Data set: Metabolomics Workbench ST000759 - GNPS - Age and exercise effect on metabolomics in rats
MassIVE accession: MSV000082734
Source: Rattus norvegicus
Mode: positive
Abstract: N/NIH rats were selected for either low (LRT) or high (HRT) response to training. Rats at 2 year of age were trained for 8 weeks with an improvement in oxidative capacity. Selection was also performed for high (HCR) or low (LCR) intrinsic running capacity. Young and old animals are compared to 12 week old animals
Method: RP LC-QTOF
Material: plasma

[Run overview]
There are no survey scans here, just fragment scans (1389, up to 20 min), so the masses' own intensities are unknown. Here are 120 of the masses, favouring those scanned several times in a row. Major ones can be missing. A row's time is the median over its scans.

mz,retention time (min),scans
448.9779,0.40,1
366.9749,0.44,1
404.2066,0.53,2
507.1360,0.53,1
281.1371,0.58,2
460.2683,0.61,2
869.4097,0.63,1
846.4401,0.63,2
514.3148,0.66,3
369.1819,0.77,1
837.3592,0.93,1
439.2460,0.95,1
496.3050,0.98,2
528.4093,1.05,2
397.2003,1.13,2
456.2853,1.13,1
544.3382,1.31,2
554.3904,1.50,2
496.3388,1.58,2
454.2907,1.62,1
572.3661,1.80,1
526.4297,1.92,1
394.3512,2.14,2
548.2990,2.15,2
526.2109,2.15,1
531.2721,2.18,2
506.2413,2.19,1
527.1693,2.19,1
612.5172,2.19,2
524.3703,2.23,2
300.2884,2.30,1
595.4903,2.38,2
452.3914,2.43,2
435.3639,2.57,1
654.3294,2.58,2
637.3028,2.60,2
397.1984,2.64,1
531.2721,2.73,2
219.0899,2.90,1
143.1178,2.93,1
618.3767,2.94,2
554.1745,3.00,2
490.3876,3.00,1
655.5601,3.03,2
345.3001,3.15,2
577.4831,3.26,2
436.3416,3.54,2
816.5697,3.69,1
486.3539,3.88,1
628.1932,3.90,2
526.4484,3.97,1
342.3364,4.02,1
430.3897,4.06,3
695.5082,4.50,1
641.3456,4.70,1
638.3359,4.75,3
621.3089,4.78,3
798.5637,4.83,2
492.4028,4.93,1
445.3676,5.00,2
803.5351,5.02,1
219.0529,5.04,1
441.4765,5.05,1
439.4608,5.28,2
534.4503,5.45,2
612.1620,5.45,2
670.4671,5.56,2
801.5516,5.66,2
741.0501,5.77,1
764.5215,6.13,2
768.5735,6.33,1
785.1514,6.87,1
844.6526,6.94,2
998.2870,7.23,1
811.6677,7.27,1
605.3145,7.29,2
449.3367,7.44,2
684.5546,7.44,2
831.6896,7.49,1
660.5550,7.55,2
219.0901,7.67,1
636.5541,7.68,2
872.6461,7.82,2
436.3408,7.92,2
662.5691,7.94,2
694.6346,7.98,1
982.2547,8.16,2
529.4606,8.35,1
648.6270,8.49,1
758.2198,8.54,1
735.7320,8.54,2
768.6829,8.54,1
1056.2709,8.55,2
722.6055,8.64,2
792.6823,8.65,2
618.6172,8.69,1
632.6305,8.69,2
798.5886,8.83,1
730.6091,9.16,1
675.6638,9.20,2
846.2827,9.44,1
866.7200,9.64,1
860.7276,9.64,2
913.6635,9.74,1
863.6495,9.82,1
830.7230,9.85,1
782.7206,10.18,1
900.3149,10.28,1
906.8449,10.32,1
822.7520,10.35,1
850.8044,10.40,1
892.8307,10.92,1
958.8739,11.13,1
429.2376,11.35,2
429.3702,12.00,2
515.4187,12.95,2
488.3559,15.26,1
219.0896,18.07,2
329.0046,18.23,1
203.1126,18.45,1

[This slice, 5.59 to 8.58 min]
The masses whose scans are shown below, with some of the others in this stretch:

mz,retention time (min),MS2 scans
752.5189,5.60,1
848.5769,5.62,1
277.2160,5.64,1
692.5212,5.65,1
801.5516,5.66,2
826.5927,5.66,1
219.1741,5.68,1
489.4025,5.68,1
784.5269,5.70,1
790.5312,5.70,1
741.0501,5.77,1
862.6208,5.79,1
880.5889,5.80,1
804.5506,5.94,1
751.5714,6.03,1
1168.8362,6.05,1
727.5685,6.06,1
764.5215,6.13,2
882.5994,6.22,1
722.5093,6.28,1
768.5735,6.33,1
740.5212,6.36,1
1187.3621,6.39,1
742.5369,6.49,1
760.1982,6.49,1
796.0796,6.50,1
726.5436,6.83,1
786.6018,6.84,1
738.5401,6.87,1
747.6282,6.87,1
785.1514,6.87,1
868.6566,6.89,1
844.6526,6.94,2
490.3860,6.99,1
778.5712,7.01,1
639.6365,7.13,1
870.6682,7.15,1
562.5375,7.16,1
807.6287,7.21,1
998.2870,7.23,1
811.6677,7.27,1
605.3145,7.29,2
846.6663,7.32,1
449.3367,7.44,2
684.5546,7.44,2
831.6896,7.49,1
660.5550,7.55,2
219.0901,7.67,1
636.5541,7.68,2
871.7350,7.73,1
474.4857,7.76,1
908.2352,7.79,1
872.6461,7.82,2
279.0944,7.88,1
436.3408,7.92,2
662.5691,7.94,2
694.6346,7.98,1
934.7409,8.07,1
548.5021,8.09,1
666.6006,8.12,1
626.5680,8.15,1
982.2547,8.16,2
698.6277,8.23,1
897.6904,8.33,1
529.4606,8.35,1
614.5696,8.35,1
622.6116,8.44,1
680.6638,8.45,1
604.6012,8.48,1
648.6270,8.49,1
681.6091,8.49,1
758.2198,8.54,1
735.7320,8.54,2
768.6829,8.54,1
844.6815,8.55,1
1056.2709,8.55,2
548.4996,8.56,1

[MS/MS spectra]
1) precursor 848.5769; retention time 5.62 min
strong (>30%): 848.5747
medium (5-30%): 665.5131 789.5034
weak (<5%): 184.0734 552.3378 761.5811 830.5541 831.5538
Likely the lipid PC 38:4;O (C46H84NO9P, [M+Na]+).
Annotated peaks:
761.5811 C44H83NaO6P+ (loss of C2HNO3)
789.5034 C43H75NaO9P+ (loss of C3H9N)
831.5538 C46H81NaO9P+ (loss of NH3)
848.5747 precursor

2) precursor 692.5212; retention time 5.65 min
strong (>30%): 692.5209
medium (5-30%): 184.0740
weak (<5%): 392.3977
[M+H]+ of PC 29:0, C37H74NO8P (rule-based lipid annotation).
Annotated peaks:
184.0740 C5H15NO4P+
692.5209 precursor

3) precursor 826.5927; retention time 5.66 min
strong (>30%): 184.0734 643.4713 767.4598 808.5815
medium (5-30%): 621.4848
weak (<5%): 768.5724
Appears at about the same time as scan 1, and the two masses fit one molecule, C46H84NO9P, as [M+Na]+ there and [M+H]+ here. The ion is then C46H85NO9P+.

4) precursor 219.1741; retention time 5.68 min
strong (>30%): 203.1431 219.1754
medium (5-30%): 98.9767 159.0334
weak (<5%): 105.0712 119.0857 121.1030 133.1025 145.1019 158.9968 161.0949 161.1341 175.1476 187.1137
By mass alone: 145.1019 C11H13+, 119.0857 C9H11+. Formula: undetermined. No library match.

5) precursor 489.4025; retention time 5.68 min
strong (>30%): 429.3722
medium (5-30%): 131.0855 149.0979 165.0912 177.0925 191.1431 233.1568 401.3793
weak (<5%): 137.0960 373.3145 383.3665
By mass alone: 131.0855 C10H11+. Ranked ion formulas (unconfirmed): C30H53N2O3+ 0.43. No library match.

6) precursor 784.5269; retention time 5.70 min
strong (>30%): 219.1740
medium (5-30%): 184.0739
Tentative composition C48H70N3O6+. Class: Benzene and substituted derivatives.

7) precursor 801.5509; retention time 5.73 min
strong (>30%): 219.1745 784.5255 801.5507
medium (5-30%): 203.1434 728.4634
[M+NH4]+ of C48H69N3O6; best candidate, uncertain: Irganox 3114, CC(C)(C)c1cc(Cn2c(=O)n(Cc3cc(C(C)(C)C)c(O)c(C(C)(C)C)c3)c(=O)n(Cc3cc(C(C)(C)C)c(O)c(C(C)(C)C)c3)c2=O)cc(C(C)(C)C)c1O.
Annotated peaks:
203.1434 C14H19O+
219.1745 C15H23O+
728.4634 C44H62N3O6+ (loss of C4H11N)
784.5255 C48H70N3O6+ (loss of NH3)
801.5507 precursor
Chance of each structure for C48H69N3O6 [M+NH4]+:
Irganox 3114, CC(C)(C)c1cc(Cn2c(=O)n(Cc3cc(C(C)(C)C)c(O)c(C(C)(C)C)c3)c(=O)n(Cc3cc(C(C)(C)C)c(O)c(C(C)(C)C)c3)c2=O)cc(C(C)(C)C)c1O: 66%
other: 34%

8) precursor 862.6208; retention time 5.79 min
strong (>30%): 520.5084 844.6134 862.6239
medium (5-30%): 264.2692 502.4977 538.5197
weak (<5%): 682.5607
Tentatively the lipid Hex2Cer 34:1;O2 (C46H87NO13, [M+H]+).
Annotated peaks:
264.2692 C18H34N+
502.4977 C34H64NO+
520.5084 C34H66NO2+
538.5197 C34H68NO3+
682.5607 C40H76NO7+
844.6134 C46H86NO12+ (loss of H2O)
862.6239 precursor

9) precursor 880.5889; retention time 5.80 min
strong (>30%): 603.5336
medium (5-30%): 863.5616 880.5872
Ion C45H87NO13P+, likely [M+NH4]+ of C45H83O13P; structure open. Class: Glycerophospholipids.
Annotated peaks:
603.5336 C39H71O4+
880.5872 precursor

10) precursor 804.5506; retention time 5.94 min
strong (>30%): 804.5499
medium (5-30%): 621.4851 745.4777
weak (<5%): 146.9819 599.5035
Ion C44H80NNaO8P+, likely [M+Na]+ of C44H80NO8P; structure open.
Annotated peaks:
146.9819 C2H5NaO4P+
745.4777 C41H71NaO8P+ (loss of C3H9N)
804.5499 precursor

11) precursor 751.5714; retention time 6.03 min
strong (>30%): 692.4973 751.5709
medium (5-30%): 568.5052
[M+Na]+ of SM 36:2;O2, C41H81N2O6P.
Annotated peaks:
692.4973 C38H72NNaO6P+ (loss of C3H9N)
751.5709 precursor

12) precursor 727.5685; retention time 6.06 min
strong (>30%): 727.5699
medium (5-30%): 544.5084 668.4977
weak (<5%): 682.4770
Ion C39H81N2NaO6P+, likely [M+Na]+ of C39H81N2O6P; structure open.
Annotated peaks:
668.4977 C36H72NNaO6P+ (loss of C3H9N)
727.5699 precursor

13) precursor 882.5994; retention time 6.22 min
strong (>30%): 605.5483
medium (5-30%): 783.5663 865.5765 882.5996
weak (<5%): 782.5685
Fragments are those of a phosphatidylinositol. Mass fits PI 36:1, C45H85O13P, as [M+NH4]+.

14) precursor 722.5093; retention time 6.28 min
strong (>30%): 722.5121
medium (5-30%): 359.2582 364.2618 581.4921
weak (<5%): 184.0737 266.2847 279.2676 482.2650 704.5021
Composition C41H73NO7P+; not identified further.
Annotated peaks:
184.0737 C5H15NO4P+
266.2847 C18H36N+
279.2676 C19H35O+
359.2582 C23H35O3+
364.2618 C18H39NO4P+
704.5021 C41H71NO6P+ (loss of H2O)
722.5121 precursor

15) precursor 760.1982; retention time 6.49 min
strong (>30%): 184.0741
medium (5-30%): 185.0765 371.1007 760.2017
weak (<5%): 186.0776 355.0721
Reads as siloxane background ion. This scan alone may not settle the call.

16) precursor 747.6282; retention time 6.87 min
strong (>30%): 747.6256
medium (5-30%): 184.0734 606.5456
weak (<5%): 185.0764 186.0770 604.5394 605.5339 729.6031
Tentatively the lipid SM 37:1;O2 (C42H85N2O6P, [M+H]+). What was isolated is the M+2 isotope of that ion.

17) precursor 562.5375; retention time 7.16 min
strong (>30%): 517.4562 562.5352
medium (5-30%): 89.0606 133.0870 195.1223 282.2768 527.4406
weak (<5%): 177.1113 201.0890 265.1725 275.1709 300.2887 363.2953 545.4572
By mass alone: 133.0870 C6H13O3+, 89.0606 C4H9O2+. Often a marker: 133.0870 (polyethylene glycol unit), 89.0606 (polyethylene glycol unit); isomers are possible. Formula: undetermined. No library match.

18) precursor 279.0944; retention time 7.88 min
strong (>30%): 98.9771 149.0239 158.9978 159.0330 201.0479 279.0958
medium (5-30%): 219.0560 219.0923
Composition C18H16OP+; not identified further. Much of the strong signal is not assigned to this ion.

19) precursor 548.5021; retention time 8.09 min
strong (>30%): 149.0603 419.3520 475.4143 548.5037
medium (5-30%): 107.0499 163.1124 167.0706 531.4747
Composition C35H66NO3+; not identified further. Class: Fatty Acyls.
Annotated peaks:
107.0499 C7H7O+
149.0603 C9H9O2+
163.1124 C11H15O+
167.0706 C9H11O3+
419.3520 C27H47O3+
475.4143 C31H55O3+ (loss of C4H11N)
548.5037 precursor

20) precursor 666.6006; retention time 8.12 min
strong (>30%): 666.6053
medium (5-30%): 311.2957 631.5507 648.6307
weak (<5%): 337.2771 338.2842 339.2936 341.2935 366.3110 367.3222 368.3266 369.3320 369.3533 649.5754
Precursor loses NH3 to 649.5754. Formula: undetermined. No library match.

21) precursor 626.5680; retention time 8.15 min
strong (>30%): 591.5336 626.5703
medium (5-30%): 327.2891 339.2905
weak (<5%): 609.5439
Ion C38H76NO5+, likely [M+NH4]+ of C38H72O5; structure open.
Annotated peaks:
327.2891 C20H39O3+
339.2905 C21H39O3+
591.5336 C38H71O4+ (loss of H2O + NH3)
609.5439 C38H73O5+ (loss of NH3)
626.5703 precursor

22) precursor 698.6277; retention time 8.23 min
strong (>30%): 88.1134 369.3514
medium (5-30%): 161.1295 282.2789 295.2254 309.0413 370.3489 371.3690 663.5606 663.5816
Tentative composition C42H84NO6+.
Annotated peaks:
282.2789 C18H36NO+
369.3514 C27H45+
370.3489 C26H44N+
371.3690 C27H47+

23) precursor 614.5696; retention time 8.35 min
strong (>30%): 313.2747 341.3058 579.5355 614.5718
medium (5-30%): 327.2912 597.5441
Fragments are those of a diacylglycerol. Mass fits DG 16:0_18:0, C37H72O5, as [M+NH4]+.
Annotated peaks:
313.2747 C19H37O3+
327.2912 C20H39O3+
341.3058 C21H41O3+
579.5355 C37H71O4+ (loss of H2O + NH3)
597.5441 C37H73O5+ (loss of NH3)
614.5718 precursor

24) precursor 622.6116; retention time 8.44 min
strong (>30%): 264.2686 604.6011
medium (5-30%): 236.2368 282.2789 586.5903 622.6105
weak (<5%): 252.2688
The fragments point to ceramide: Cer 18:1;O2/22:0, C40H79NO3, [M+H]+.
Annotated peaks:
236.2368 C16H30N+
252.2688 C17H34N+
264.2686 C18H34N+
282.2789 C18H36NO+
604.6011 C40H78NO2+ (loss of H2O)
622.6105 precursor

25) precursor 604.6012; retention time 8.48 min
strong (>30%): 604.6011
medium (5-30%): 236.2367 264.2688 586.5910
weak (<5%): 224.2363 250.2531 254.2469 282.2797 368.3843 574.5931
Elutes with scan 24, and the two masses fit one molecule, C40H79NO3, as [M+H]+ there and [M+H-H2O]+ here. So this ion is probably C40H78NO2+.
Annotated peaks:
236.2367 C16H30N+
250.2531 C17H32N+
264.2688 C18H34N+
282.2797 C18H36NO+
574.5931 C39H76NO+ (loss of CH2O)
586.5910 C40H76NO+ (loss of H2O)
604.6011 precursor

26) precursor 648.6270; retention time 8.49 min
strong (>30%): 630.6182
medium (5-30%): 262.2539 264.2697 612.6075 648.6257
Composition C42H82NO3+; not identified further. Class: Sphingolipids.
Annotated peaks:
262.2539 C18H32N+
264.2697 C18H34N+
612.6075 C42H78NO+ (loss of 2 H2O)
630.6182 C42H80NO2+ (loss of H2O)
648.6257 precursor

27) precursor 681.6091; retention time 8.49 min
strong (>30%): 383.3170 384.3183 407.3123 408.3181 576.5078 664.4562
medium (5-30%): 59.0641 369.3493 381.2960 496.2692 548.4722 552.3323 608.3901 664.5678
Tentative composition C41H81N2O5+. This ion alone may not settle the call.

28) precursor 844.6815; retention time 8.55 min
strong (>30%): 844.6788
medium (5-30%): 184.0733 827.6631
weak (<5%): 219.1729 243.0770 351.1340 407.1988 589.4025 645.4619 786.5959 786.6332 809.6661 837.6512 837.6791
Ion C48H95NO8P+, likely [M+H]+ of C48H94NO8P; structure open.

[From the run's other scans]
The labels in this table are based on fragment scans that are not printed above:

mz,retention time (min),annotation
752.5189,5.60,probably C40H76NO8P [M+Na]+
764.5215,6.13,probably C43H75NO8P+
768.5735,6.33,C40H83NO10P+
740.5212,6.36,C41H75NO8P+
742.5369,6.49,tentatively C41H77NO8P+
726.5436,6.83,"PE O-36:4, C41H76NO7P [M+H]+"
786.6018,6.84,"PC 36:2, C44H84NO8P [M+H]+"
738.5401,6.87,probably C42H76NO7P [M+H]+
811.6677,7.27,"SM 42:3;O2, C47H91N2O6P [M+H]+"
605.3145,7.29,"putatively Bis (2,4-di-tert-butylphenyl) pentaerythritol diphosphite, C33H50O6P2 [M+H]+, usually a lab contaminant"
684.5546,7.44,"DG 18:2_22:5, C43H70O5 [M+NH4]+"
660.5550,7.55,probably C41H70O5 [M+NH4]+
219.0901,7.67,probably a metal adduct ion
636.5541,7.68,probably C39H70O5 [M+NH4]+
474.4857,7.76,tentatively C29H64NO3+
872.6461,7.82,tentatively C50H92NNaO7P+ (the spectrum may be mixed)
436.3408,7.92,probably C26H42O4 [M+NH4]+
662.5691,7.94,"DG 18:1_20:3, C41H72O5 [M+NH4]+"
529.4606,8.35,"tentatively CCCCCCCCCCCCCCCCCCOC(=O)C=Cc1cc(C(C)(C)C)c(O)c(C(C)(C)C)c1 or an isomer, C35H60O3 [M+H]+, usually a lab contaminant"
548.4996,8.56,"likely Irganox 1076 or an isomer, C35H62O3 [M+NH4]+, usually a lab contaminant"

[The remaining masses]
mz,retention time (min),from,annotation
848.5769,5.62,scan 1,"likely PC 38:4;O, C46H84NO9P [M+Na]+"
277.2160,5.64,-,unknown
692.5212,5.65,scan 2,"PC 29:0, C37H74NO8P [M+H]+"
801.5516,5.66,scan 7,"tentatively Irganox 3114, C48H69N3O6 [M+NH4]+, usually a lab contaminant"
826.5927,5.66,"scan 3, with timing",probably [M+H]+ of the molecule that gives 848.5769 (likely PC 38:4;O)
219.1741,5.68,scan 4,unknown
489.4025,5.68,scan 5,unknown
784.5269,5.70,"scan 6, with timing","probably [M+H]+ of the molecule that gives 801.5516 (tentatively Irganox 3114), usually a lab contaminant"
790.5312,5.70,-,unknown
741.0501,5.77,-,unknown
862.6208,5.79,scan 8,"tentatively Hex2Cer 34:1;O2, C46H87NO13 [M+H]+"
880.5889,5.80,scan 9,probably C45H83O13P [M+NH4]+
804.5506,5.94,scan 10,probably C44H80NO8P [M+Na]+
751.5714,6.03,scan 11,"SM 36:2;O2, C41H81N2O6P [M+Na]+"
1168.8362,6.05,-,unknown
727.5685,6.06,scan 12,probably C39H81N2O6P [M+Na]+
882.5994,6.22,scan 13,"PI 36:1, C45H85O13P [M+NH4]+"
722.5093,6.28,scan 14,C41H73NO7P+
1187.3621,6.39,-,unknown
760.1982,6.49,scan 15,probably a siloxane background ion
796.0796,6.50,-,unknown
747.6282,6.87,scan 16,perhaps an isotope peak of C42H86N2O6P+
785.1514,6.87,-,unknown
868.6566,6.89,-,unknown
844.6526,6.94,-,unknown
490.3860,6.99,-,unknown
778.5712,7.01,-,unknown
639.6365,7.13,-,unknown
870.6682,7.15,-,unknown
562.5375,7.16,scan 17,unknown
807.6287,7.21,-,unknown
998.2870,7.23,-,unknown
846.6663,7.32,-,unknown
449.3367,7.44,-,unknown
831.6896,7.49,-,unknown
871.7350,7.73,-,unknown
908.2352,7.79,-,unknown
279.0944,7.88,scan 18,probably C18H16OP+ (the spectrum may be mixed)
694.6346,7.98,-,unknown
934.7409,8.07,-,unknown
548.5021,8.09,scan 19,C35H66NO3+
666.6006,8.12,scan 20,unknown
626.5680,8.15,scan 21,probably C38H72O5 [M+NH4]+
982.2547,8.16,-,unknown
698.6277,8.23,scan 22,tentatively C42H84NO6+
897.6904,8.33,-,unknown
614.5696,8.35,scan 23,"DG 16:0_18:0, C37H72O5 [M+NH4]+"
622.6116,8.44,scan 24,"Cer 18:1;O2/22:0, C40H79NO3 [M+H]+"
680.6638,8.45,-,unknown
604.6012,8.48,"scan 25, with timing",probably [M+H-H2O]+ of the molecule that gives 622.6116 (Cer 18:1;O2/22:0)
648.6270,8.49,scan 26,C42H82NO3+
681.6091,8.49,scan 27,tentatively C41H81N2O5+
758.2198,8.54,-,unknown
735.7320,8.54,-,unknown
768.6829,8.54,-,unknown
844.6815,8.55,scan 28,probably C48H94NO8P [M+H]+
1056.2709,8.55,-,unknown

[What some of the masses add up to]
- At 5.62 min, 2 masses probably come from one molecule, likely PC 38:4;O (C46H84NO9P): 848.5769 [M+Na]+ and 826.5927 [M+H]+.
- At 5.66 min, 2 masses probably come from one molecule, tentatively Irganox 3114 (C48H69N3O6), usually a lab contaminant: 801.5516 [M+NH4]+ and 784.5269 [M+H]+.
- At 8.44 min, 2 masses probably come from one molecule, Cer 18:1;O2/22:0 (C40H79NO3): 622.6116 [M+H]+ and 604.6012 [M+H-H2O]+.